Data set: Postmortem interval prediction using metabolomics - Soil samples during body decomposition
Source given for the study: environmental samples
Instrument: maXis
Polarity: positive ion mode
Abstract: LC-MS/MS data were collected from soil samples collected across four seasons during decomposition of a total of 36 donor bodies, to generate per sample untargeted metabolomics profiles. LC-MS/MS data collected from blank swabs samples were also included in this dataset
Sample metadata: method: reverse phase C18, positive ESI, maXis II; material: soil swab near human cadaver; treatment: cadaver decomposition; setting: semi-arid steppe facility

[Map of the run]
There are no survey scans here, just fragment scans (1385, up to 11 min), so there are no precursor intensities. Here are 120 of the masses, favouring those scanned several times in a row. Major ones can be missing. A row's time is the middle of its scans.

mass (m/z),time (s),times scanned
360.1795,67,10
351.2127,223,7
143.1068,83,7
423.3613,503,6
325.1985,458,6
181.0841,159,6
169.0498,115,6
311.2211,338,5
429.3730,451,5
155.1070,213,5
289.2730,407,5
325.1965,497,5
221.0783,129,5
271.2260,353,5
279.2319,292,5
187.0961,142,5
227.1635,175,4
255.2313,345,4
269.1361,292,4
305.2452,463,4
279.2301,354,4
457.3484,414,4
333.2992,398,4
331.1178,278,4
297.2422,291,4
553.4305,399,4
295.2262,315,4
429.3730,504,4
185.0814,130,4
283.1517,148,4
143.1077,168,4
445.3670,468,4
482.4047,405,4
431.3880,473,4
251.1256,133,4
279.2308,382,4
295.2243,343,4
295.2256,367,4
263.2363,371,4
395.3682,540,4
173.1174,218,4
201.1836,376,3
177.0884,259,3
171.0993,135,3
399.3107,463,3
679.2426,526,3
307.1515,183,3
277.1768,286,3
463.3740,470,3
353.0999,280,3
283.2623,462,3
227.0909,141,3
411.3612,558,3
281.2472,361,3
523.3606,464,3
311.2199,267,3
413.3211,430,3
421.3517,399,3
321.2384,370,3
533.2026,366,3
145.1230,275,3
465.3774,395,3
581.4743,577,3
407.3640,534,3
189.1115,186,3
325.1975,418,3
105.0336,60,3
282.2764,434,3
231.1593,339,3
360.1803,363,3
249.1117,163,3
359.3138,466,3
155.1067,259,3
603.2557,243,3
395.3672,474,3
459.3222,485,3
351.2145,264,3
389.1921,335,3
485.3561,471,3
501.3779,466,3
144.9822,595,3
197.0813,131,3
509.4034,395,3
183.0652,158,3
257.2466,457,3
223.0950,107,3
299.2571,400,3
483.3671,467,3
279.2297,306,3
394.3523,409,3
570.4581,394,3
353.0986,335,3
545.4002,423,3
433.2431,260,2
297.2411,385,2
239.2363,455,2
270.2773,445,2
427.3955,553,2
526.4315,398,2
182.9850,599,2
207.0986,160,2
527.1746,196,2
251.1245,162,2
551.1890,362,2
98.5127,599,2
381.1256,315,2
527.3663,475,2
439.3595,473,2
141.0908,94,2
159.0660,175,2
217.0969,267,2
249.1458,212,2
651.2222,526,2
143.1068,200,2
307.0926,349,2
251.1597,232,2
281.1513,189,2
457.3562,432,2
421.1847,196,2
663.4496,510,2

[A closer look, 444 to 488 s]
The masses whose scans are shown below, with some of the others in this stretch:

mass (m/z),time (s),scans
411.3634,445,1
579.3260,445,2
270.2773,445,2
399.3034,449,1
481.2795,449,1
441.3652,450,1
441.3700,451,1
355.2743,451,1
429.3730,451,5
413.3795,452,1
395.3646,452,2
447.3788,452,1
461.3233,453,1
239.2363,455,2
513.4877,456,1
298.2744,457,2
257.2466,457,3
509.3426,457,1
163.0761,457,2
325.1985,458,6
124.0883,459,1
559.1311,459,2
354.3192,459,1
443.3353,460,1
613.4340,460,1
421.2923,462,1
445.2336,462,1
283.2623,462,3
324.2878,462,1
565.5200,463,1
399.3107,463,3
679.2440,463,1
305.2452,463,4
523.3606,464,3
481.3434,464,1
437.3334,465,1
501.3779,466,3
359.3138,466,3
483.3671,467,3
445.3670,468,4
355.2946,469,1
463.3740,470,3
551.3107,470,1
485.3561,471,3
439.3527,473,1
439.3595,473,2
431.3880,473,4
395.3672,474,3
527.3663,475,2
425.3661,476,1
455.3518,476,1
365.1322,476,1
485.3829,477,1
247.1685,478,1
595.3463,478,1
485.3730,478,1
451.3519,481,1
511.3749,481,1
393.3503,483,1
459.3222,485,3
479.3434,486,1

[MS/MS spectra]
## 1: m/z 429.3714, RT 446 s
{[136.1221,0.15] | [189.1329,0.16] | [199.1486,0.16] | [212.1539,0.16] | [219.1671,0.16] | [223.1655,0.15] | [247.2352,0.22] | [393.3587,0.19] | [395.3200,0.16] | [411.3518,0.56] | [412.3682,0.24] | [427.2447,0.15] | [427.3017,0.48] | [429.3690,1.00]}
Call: Tentative composition C29H49O2+. A better scan would help confirm this. Much of the strong signal is not assigned to this ion.

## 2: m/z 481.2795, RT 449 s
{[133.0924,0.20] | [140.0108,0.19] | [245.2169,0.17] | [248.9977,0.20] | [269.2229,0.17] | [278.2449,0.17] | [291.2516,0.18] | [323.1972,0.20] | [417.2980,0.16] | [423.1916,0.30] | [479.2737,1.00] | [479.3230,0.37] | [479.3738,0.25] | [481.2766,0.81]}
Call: Tentative composition C24H42NaO8+. This ion alone may not settle the call.

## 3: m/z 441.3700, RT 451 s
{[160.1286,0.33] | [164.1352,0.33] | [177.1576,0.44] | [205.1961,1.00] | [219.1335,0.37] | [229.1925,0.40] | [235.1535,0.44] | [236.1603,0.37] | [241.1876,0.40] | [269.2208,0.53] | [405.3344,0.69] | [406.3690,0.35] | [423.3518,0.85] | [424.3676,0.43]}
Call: Composition C30H49O2+; not identified further. A better scan would help confirm this. Much of the strong signal is not assigned to this ion.

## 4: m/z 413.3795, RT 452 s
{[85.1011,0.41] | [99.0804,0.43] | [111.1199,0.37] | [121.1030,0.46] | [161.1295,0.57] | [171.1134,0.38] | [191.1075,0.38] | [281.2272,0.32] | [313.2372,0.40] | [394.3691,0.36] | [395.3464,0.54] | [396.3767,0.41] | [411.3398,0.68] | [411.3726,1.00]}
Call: Low-mass fragments fit 121.1030 C9H13+, 85.1011 C6H13+.

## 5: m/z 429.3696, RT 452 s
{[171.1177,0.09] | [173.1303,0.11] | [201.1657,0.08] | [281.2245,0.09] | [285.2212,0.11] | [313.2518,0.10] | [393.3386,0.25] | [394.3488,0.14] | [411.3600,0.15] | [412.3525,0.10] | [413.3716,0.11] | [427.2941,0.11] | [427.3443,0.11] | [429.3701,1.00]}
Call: Tentative composition C29H49O2+. A better scan would help confirm this.

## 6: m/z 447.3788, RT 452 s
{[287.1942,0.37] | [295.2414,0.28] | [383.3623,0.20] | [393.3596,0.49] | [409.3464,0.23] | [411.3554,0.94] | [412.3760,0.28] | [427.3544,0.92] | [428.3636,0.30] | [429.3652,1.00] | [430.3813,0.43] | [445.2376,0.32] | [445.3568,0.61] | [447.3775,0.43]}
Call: Tentative composition C29H51O3+. A better scan would help confirm this.

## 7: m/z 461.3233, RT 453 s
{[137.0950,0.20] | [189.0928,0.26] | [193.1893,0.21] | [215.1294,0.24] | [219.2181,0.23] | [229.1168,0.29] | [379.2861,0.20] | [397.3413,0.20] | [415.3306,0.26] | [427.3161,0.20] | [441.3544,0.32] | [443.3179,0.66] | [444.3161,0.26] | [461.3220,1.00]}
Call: Not annotated.

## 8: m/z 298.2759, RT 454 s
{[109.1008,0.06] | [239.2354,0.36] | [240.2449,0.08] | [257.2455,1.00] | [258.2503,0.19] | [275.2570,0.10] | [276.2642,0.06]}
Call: Tentative composition C18H36NO2+. A better scan would help confirm this.
Assigned peaks:
- 109.1008: C8H13+
- 239.2354: C16H31O+
- 257.2455: C16H33O2+

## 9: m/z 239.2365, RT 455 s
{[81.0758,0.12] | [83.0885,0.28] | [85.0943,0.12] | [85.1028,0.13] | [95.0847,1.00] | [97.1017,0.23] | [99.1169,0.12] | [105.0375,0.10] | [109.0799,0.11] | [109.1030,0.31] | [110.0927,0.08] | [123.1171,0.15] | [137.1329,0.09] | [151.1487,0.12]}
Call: Ion C16H31O+, likely [M+H]+ of C16H30O; structure open.
Assigned peaks:
- 85.1028: C6H13+
- 95.0847: C7H11+
- 97.1017: C7H13+
- 99.1169: C7H15+
- 109.1030: C8H13+
- 123.1171: C9H15+
- 137.1329: C10H17+
- 151.1487: C11H19+

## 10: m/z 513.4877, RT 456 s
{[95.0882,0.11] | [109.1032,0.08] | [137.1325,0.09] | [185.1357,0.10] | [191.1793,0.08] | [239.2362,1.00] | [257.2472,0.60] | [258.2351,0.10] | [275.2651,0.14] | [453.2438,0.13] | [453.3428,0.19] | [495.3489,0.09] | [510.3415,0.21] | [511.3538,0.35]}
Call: Tentative composition C32H65O4+.
Assigned peaks:
- 137.1325: C10H17+
- 191.1793: C14H23+
- 239.2362: C16H31O+
- 257.2472: C16H33O2+

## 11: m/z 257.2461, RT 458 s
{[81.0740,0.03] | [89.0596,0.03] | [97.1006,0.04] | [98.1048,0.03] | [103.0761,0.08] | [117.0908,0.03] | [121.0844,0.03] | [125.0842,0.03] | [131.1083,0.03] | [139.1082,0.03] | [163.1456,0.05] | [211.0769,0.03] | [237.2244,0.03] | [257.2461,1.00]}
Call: Tentative composition C16H33O2+.

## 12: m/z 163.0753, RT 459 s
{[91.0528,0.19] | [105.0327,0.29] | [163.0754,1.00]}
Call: Ion C10H11O2+, likely [M+H]+ of C10H10O2; structure open. A better scan would help confirm this.
Assigned peaks:
- 91.0528: C7H7+
- 105.0327: C7H5O+
- 163.0754: C10H11O2+ (precursor)
Candidates for C10H10O2 [M+H]+, with the chance of each:
- 31% Allyl benzoate, C=CCOC(=O)c1ccccc1
- 10% Benzoylacetone, CC(=O)CC(=O)c1ccccc1
- 59% not listed

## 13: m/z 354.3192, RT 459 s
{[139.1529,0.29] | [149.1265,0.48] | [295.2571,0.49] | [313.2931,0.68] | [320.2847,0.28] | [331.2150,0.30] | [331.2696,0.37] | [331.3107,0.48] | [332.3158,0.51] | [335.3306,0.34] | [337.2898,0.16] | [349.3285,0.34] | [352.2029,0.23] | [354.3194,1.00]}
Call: Low-mass fragments fit 149.1265 C6H17N2O2+.

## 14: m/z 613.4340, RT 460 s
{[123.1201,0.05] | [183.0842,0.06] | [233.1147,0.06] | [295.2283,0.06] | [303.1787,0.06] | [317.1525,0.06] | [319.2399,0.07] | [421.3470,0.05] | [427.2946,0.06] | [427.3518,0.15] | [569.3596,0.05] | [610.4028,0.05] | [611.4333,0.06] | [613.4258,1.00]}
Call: Tentative composition C32H62NaO9+. This ion alone may not settle the call.

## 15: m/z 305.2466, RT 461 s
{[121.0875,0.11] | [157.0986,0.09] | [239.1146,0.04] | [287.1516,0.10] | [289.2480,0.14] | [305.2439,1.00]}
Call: Composition C18H34NaO2+; not identified further. This ion alone may not settle the call.

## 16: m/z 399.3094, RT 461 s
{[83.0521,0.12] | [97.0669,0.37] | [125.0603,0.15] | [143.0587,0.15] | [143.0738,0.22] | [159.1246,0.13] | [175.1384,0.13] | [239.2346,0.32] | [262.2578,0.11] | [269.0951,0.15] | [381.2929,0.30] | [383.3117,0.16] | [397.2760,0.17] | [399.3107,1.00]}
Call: Composition C23H43O5+; not identified further. A better scan would help confirm this. Much of the strong signal is not assigned to this ion.

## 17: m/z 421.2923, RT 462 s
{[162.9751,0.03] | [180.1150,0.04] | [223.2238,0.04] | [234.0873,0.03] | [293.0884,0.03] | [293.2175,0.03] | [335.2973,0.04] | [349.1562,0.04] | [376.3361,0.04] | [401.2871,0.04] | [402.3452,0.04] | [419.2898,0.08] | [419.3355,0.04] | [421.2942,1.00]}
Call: Composition C23H42NaO5+; not identified further. This ion alone may not settle the call.

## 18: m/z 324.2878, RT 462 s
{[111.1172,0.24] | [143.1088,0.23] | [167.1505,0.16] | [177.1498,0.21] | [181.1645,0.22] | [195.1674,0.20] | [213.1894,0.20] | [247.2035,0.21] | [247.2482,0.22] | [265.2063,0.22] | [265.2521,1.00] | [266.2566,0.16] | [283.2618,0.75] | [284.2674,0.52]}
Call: Tentative composition C20H38NO2+. Much of the strong signal is not assigned to this ion.

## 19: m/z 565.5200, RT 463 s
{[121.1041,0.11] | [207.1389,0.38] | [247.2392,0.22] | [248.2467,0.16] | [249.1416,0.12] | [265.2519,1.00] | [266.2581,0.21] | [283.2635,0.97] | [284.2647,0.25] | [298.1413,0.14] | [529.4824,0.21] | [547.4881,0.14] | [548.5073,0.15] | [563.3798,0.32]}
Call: Tentative composition C36H69O4+.
Assigned peaks:
- 207.1389: C13H19O2+
- 247.2392: C18H31+
- 265.2519: C18H33O+
- 283.2635: C18H35O2+

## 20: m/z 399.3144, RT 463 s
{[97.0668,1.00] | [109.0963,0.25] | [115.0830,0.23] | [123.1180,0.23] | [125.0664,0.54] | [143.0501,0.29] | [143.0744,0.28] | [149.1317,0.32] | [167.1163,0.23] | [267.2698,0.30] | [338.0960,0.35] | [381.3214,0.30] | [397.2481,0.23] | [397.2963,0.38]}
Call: Tentative composition C23H43O5+. A better scan would help confirm this. Much of the strong signal is not assigned to this ion.

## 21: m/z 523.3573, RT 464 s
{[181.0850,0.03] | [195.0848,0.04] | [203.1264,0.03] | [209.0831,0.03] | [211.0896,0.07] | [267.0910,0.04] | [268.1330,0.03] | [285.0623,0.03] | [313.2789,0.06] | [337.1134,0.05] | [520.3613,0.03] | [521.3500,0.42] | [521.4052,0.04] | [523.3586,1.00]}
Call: Composition C28H52NaO7+; not identified further. This ion alone may not settle the call.

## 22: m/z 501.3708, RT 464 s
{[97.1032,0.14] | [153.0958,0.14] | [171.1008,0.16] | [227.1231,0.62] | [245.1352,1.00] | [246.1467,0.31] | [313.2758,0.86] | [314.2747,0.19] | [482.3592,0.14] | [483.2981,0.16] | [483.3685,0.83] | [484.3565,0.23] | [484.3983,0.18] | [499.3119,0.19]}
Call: Tentative composition C28H53O7+. A better scan would help confirm this. Much of the strong signal is not assigned to this ion.

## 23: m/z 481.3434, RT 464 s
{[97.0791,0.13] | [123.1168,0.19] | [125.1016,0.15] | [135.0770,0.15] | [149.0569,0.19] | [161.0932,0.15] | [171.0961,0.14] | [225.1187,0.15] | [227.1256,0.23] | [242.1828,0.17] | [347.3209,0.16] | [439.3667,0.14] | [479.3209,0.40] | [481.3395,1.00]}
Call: Not annotated.

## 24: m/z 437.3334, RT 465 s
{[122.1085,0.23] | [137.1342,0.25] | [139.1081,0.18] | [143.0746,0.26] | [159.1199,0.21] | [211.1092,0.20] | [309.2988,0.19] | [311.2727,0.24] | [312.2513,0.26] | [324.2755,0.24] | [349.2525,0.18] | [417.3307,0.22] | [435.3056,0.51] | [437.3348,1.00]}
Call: Precursor loses HF to 417.3307. Low-mass fragments fit 137.1342 C10H17+.

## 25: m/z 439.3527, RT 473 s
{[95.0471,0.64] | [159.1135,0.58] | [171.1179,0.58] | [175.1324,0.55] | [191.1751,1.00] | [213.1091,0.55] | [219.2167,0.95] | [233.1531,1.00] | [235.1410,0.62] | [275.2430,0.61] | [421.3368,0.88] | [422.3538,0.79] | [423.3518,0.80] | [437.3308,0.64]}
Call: Tentative composition C30H47O2+. A better scan would help confirm this. Much of the strong signal is not assigned to this ion.

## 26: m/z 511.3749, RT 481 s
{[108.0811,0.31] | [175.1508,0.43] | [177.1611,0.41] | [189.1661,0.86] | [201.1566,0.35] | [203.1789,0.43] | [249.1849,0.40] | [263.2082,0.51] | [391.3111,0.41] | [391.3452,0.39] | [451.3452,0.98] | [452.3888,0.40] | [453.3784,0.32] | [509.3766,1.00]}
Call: Tentative composition C33H51O4+. A better scan would help confirm this. Much of the strong signal is not assigned to this ion.

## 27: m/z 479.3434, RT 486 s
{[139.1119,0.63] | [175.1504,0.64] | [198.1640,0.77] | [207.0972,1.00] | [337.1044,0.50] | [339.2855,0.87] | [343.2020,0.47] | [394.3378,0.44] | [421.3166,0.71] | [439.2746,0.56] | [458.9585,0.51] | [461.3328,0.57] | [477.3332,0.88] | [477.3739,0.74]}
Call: Tentative composition C30H48NaO3+. This ion alone may not settle the call.

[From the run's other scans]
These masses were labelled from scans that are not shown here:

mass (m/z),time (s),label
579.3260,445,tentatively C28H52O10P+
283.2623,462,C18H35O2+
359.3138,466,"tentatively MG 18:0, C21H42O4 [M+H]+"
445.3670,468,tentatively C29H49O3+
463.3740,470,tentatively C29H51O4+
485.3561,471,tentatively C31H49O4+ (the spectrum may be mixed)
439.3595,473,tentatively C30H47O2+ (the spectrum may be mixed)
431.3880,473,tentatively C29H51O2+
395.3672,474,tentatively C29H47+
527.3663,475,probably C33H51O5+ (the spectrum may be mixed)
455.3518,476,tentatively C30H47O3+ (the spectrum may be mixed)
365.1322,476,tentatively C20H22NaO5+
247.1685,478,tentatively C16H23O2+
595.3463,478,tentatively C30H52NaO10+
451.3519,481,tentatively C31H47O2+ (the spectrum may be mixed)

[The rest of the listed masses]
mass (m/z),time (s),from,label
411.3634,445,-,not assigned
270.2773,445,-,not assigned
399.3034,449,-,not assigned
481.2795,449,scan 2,tentatively C24H42NaO8+
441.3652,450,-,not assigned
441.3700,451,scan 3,probably C30H49O2+ (the spectrum may be mixed)
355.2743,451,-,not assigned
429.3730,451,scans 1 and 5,tentatively C29H49O2+ (the spectrum may be mixed)
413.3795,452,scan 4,not assigned
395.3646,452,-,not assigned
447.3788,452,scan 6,tentatively C29H51O3+
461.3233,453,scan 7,not assigned
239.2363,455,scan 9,probably C16H30O [M+H]+
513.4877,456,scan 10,tentatively C32H65O4+
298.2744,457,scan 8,tentatively C18H36NO2+
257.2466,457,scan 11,tentatively C16H33O2+
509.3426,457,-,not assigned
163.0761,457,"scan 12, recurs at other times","probably C10H10O2 [M+H]+ (perhaps background, or a peak's tail)"
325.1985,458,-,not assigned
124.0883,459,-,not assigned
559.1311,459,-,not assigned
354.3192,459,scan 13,not assigned
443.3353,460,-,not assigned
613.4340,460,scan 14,tentatively C32H62NaO9+
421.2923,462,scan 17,probably C23H42NaO5+
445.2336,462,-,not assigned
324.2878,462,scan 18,tentatively C20H38NO2+ (the spectrum may be mixed)
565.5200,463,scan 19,tentatively C36H69O4+
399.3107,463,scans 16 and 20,probably C23H43O5+ (the spectrum may be mixed)
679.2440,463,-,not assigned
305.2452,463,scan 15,probably C18H34NaO2+
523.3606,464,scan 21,probably C28H52NaO7+
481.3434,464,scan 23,not assigned
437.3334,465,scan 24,not assigned
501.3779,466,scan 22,tentatively C28H53O7+ (the spectrum may be mixed)
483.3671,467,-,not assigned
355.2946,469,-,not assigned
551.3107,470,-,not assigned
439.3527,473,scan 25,tentatively C30H47O2+ (the spectrum may be mixed)
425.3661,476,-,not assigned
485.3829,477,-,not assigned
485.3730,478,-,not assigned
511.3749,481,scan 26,tentatively C33H51O4+ (the spectrum may be mixed)
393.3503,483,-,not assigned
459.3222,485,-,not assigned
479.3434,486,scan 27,tentatively C30H48NaO3+